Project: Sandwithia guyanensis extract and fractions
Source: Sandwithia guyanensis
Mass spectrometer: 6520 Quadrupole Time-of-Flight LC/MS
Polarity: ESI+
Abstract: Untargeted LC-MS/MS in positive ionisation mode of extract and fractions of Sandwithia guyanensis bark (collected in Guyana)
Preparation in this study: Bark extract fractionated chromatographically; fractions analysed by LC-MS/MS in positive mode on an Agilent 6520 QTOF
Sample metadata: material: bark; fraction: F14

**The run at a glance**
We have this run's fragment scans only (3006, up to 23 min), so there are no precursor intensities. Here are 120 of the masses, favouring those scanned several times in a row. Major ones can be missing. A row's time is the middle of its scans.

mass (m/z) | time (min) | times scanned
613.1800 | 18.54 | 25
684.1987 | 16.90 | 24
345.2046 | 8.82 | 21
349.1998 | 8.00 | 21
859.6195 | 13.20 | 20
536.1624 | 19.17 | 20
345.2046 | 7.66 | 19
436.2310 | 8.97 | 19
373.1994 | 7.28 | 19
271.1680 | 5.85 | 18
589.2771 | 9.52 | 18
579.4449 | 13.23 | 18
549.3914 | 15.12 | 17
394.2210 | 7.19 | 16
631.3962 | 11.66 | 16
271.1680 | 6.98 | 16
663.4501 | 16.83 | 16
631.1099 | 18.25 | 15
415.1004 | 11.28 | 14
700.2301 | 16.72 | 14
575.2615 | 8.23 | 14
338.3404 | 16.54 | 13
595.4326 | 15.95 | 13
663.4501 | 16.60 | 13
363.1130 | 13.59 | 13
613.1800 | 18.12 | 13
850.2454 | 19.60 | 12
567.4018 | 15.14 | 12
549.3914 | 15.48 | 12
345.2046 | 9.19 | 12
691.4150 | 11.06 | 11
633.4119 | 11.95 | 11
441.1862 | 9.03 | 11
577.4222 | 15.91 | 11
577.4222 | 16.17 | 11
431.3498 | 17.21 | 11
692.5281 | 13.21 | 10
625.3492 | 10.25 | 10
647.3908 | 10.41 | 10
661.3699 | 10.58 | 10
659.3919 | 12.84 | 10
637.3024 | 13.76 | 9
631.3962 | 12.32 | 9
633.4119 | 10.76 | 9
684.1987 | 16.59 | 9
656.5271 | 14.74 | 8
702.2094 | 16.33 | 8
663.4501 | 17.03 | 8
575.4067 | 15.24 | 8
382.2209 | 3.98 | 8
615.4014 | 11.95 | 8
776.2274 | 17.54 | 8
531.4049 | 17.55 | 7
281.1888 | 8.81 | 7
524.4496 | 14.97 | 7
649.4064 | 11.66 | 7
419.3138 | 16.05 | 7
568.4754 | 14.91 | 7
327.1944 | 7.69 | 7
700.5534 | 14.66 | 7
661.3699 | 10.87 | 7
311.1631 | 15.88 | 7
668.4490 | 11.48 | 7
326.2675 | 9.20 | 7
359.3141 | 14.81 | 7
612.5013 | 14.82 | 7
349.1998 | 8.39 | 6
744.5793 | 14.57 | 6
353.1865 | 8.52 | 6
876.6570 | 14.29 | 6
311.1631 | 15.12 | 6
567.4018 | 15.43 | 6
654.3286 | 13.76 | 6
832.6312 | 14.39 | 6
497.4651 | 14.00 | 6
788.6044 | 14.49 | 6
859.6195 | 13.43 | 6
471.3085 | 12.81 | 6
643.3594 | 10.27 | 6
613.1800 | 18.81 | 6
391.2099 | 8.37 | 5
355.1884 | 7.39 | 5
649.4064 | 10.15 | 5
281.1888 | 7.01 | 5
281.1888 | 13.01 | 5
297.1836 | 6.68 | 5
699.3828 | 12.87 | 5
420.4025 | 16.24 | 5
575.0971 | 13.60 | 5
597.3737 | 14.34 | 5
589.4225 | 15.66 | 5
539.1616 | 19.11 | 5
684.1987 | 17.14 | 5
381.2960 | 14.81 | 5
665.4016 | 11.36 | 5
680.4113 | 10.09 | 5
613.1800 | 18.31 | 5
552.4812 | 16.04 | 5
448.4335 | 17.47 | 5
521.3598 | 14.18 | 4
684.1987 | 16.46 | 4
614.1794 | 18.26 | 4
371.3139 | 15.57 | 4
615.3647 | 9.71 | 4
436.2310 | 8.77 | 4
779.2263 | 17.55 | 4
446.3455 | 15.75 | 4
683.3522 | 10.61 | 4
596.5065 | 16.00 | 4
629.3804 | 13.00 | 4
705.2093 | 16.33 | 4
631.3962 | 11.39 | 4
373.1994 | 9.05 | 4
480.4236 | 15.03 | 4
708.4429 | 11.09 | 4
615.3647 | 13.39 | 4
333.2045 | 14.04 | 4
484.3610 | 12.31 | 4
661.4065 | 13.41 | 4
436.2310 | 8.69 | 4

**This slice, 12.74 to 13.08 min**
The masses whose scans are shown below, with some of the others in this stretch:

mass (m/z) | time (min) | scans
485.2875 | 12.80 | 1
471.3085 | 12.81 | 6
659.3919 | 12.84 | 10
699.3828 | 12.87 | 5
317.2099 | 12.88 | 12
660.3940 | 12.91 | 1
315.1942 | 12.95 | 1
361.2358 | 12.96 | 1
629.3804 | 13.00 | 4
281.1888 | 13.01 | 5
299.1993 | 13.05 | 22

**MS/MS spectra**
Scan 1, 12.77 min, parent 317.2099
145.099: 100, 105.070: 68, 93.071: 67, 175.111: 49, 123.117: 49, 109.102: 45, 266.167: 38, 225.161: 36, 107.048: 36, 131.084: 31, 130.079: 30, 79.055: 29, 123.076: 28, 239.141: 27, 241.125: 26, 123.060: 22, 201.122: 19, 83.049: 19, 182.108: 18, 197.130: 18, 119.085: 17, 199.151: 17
C20H29O3+; most likely C20H28O3 as [M+H]+. No structure assigned.

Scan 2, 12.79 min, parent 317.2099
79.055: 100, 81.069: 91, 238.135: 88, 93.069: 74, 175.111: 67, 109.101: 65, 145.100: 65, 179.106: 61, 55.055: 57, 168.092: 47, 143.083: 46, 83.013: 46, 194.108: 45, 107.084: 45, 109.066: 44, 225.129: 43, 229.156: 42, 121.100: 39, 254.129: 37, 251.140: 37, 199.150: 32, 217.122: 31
C20H29O3+; most likely C20H28O3 as [M+H]+. No structure assigned.

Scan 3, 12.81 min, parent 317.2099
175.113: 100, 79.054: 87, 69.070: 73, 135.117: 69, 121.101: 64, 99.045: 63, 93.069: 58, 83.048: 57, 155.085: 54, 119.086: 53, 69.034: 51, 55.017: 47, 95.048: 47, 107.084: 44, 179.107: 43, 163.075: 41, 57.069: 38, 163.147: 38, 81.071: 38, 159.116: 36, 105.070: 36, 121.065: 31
C20H29O3+; most likely C20H28O3 as [M+H]+. No structure assigned.
Fragment ions: 57.069 C4H9+; 69.034 C4H5O+; 69.070 C5H9+; 79.054 C6H7+; 81.071 C6H9+; 93.069 C7H9+; 95.048 C6H7O+; 99.045 C5H7O2+; 105.070 C8H9+; 119.086 C9H11+; 121.065 C8H9O+; 121.101 C9H13+; 135.117 C10H15+; 155.085 C12H11+; 159.116 C12H15+; 163.075 C10H11O2+; 175.113 C12H15O+; 179.107 C11H15O2+

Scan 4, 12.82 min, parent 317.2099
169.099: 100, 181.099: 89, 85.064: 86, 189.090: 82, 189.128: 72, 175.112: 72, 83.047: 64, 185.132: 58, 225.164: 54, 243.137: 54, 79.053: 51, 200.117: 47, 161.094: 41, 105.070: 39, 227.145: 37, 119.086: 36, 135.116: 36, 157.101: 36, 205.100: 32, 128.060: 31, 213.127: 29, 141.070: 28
Composition C20H29O3+; not identified further.

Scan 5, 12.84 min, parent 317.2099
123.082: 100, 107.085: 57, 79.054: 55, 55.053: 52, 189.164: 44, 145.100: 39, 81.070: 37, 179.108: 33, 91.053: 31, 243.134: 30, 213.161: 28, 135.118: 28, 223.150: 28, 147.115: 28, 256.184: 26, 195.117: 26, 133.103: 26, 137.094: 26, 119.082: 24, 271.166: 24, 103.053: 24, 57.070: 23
C20H29O3+; most likely C20H28O3 as [M+H]+. No structure assigned.
Fragment ions: 55.053 C4H7+; 57.070 C4H9+; 79.054 C6H7+; 81.070 C6H9+; 91.053 C7H7+; 103.053 C8H7+; 107.085 C8H11+; 145.100 C11H13+; 179.108 C11H15O2+; 189.164 C14H21+

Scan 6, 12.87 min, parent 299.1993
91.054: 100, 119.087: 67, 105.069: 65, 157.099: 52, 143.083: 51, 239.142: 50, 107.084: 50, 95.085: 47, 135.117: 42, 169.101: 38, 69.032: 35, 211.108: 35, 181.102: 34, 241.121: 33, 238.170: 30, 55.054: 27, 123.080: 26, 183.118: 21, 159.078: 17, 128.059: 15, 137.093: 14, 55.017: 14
Composition C20H27O2+; not identified further.
Fragment ions: 55.017 C3H3O+; 55.054 C4H7+; 91.054 C7H7+; 95.085 C7H11+; 105.069 C8H9+; 119.087 C9H11+; 123.080 C8H11O+; 135.117 C10H15+; 169.101 C13H13+; 181.102 C14H13+; 241.121 C16H17O2+ (C4H10 lost)

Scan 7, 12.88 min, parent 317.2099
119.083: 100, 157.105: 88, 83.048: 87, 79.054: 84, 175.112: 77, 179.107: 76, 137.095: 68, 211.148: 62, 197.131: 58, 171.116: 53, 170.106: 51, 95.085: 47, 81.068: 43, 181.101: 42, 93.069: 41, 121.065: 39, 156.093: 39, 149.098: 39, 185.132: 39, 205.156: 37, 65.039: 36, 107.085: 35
Composition C20H29O3+; not identified further.

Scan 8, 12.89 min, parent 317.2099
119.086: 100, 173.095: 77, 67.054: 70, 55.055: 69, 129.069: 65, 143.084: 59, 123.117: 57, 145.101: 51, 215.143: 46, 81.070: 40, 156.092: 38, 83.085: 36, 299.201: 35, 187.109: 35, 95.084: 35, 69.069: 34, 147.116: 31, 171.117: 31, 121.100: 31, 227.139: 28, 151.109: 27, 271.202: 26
Composition C20H29O3+; not identified further.

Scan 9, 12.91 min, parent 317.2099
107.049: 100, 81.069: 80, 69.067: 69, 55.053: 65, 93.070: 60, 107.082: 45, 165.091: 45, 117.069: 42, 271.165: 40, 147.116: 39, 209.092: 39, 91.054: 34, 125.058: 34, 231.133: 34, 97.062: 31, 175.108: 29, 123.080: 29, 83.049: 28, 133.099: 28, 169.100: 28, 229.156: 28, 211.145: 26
Composition C20H29O3+; not identified further.

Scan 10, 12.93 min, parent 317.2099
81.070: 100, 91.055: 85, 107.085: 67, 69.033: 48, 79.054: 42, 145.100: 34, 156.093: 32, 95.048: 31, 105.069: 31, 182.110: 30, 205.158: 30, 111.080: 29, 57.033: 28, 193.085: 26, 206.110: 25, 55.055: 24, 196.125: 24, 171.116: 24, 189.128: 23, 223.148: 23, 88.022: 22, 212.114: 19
C20H29O3+; most likely C20H28O3 as [M+H]+. No structure assigned.
Ranked candidates for C20H28O3 [M+H]+: CC1CC2C3C(=O)C=C4CC(O)CCC4(C)C3CCC2(C)C1=O (0.08); hydroxyretinoate, CC(C=CC1=C(C)C(O)CCC1(C)C)=CC=CC(C)=CC(=O)O (0.05); CC1CC2(C)C(CC1=O)C(=O)CC1C3CCC(=O)C3(C)CCC12 (0.04); something else (0.83)
Fragment ions: 55.055 C4H7+; 57.033 C3H5O+; 69.033 C4H5O+; 79.054 C6H7+; 81.070 C6H9+; 91.055 C7H7+; 105.069 C8H9+; 107.085 C8H11+; 111.080 C7H11O+; 156.093 C12H12+•; 171.116 C13H15+; 182.110 C14H14+•; 189.128 C13H17O+; 196.125 C15H16+•; 205.158 C14H21O+; 223.148 C17H19+

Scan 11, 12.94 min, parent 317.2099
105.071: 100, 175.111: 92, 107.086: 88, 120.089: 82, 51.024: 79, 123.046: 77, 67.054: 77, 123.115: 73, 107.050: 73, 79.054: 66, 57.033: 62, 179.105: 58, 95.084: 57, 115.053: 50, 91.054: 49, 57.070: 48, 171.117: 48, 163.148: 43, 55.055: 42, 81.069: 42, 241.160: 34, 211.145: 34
Composition C20H29O3+; not identified further.
Fragment ions: 51.024 C4H3+; 55.055 C4H7+; 57.033 C3H5O+; 57.070 C4H9+; 67.054 C5H7+; 79.054 C6H7+; 81.069 C6H9+; 91.054 C7H7+; 107.050 C7H7O+; 107.086 C8H11+; 163.148 C12H19+; 171.117 C13H15+; 175.111 C12H15O+

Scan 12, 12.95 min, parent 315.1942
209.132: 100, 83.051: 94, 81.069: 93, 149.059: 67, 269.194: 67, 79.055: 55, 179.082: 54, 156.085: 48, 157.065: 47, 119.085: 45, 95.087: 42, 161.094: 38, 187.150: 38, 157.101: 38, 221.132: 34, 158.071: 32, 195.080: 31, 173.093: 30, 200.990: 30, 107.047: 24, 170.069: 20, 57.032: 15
Composition C20H27O3+; not identified further.

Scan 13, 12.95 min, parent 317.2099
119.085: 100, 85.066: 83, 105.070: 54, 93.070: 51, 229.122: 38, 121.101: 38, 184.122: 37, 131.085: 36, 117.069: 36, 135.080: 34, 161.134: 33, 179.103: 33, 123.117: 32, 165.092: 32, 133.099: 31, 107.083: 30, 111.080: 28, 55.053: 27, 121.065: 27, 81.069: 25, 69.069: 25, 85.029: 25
Composition C20H29O3+; not identified further.
Ranked candidates for C20H28O3 [M+H]+: 5,6-epoxyretinoate, CC(C=CC12OC1(C)CCCC2(C)C)=CC=CC(C)=CC(=O)O (0.23); hydroxyretinoate, CC(C=CC1=C(C)C(O)CCC1(C)C)=CC=CC(C)=CC(=O)O (0.08); Petasin, C=C(C)C1CC2(C)C(=CC1=O)CCC(OC(=O)C(C)=CC)C2C (0.04); something else (0.65)
Fragment ions: 85.029 C4H5O2+; 93.070 C7H9+; 105.070 C8H9+; 111.080 C7H11O+; 117.069 C9H9+; 119.085 C9H11+; 121.065 C8H9O+; 121.101 C9H13+; 123.117 C9H15+; 131.085 C10H11+; 135.080 C9H11O+; 165.092 C10H13O2+; 229.122 C15H17O2+ (C5H12O lost)

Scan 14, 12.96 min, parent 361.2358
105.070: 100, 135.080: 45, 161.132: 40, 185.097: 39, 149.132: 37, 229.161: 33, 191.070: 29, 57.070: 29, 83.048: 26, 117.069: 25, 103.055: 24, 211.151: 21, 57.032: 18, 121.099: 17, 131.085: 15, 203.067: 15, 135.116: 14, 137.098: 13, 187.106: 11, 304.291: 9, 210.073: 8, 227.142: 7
Composition C22H33O4+; not identified further.
Ranked candidates for C22H32O4 [M+H]+: CC(=O)OC1CC(C)=CCC2(C)CC(=O)C(=C(C)C)C2CCC2(C)OC12 (0.13); CC(=O)OCC12CCCC(C)(CO)C1CCC1(C)c3cocc3CCC12 (0.07); something else (0.80)
Fragment ions: 57.070 C4H9+; 103.055 C8H7+; 105.070 C8H9+; 117.069 C9H9+; 131.085 C10H11+; 135.080 C9H11O+; 135.116 C10H15+; 149.132 C11H17+; 161.132 C12H17+; 185.097 C13H13O+; 191.070 C11H11O3+; 227.142 C16H19O+

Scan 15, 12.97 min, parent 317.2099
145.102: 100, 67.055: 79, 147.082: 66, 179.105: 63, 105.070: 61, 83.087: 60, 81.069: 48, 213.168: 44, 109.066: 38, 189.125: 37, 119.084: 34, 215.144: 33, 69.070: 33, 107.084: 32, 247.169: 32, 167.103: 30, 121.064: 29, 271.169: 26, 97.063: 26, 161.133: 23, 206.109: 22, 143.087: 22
Composition C20H29O3+; not identified further.

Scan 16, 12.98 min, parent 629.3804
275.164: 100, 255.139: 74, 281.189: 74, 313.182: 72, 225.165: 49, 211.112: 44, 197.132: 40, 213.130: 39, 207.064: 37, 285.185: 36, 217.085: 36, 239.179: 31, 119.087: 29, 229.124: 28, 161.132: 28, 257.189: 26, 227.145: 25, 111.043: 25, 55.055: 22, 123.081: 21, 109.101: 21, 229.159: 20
Low-mass fragments fit 161.132 C12H17+, 123.081 C8H11O+, 109.101 C8H13+, 55.055 C4H7+. Formula: undetermined. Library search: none.

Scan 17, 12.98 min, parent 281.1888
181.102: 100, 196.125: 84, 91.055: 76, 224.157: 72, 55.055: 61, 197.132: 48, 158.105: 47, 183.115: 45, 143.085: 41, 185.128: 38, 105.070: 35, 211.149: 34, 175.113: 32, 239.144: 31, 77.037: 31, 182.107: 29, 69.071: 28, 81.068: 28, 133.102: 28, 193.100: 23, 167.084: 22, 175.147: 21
Ion formula probably C20H25O+.

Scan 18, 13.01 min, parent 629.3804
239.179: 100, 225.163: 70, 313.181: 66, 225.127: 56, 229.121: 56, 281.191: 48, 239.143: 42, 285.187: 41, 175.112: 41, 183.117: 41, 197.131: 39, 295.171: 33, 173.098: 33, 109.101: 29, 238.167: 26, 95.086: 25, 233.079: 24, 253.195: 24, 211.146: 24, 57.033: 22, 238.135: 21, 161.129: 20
Low-mass fragments fit 109.101 C8H13+, 95.086 C7H11+, 57.033 C3H5O+. Formula: undetermined. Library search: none.

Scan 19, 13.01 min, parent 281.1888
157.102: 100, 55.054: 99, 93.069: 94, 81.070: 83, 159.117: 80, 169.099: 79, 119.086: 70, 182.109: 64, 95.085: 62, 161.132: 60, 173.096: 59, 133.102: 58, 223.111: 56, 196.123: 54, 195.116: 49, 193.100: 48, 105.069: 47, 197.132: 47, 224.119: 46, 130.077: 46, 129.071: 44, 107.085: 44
Ion formula probably C20H25O+.
Fragment ions: 55.054 C4H7+; 81.070 C6H9+; 93.069 C7H9+; 95.085 C7H11+; 119.086 C9H11+; 129.071 C10H9+; 130.077 C10H10+•; 157.102 C12H13+; 159.117 C12H15+; 161.132 C12H17+; 173.096 C12H13O+; 182.109 C14H14+•; 193.100 C15H13+ (C5H12O lost); 195.116 C15H15+ (C5H10O lost); 197.132 C15H17+ (C5H8O lost); 223.111 C16H15O+ (C4H10 lost); 224.119 C16H16O+•

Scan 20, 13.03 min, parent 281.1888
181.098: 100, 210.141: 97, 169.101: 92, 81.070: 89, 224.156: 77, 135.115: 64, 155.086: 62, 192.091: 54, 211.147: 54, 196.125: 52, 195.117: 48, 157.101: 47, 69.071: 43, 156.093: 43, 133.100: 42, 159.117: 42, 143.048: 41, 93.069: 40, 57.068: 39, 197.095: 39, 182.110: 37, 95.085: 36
Ion formula probably C20H25O+.
Ranked candidates for C20H28O3 [M+H-2H2O]+: CC12CCC3C(C=CC4(O)CC(O)CCC34C)C1C1CC1C2=O (0.13); something else (0.87)
Fragment ions: 69.071 C5H9+; 81.070 C6H9+; 93.069 C7H9+; 95.085 C7H11+; 143.048 C10H7O+; 155.086 C12H11+; 156.093 C12H12+•; 157.101 C12H13+; 159.117 C12H15+; 169.101 C13H13+; 182.110 C14H14+•; 195.117 C15H15+ (C5H10O lost); 196.125 C15H16+•; 210.141 C16H18+•; 224.156 C17H20+•

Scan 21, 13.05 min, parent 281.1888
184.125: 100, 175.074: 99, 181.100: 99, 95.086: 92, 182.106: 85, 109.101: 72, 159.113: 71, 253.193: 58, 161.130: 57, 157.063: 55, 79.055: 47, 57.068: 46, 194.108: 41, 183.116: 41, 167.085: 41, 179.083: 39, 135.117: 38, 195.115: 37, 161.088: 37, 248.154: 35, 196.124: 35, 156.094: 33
Ion formula probably C20H25O+.

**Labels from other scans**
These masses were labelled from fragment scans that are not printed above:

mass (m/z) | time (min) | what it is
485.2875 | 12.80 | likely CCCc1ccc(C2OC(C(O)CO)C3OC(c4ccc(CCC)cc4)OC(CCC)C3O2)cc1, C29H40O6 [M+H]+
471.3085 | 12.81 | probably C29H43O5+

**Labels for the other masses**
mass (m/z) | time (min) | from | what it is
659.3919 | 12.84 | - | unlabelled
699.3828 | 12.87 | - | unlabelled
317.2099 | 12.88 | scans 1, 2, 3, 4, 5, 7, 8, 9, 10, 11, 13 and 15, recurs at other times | probably C20H28O3 [M+H]+ (perhaps background, or a peak's tail)
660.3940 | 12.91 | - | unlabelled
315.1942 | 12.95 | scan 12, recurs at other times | probably C20H27O3+ (perhaps background, or a peak's tail)
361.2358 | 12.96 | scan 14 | C22H33O4+
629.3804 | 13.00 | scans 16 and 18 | unlabelled
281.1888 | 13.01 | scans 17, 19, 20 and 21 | tentatively C20H25O+
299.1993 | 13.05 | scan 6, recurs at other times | C20H27O2+ (perhaps background, or a peak's tail)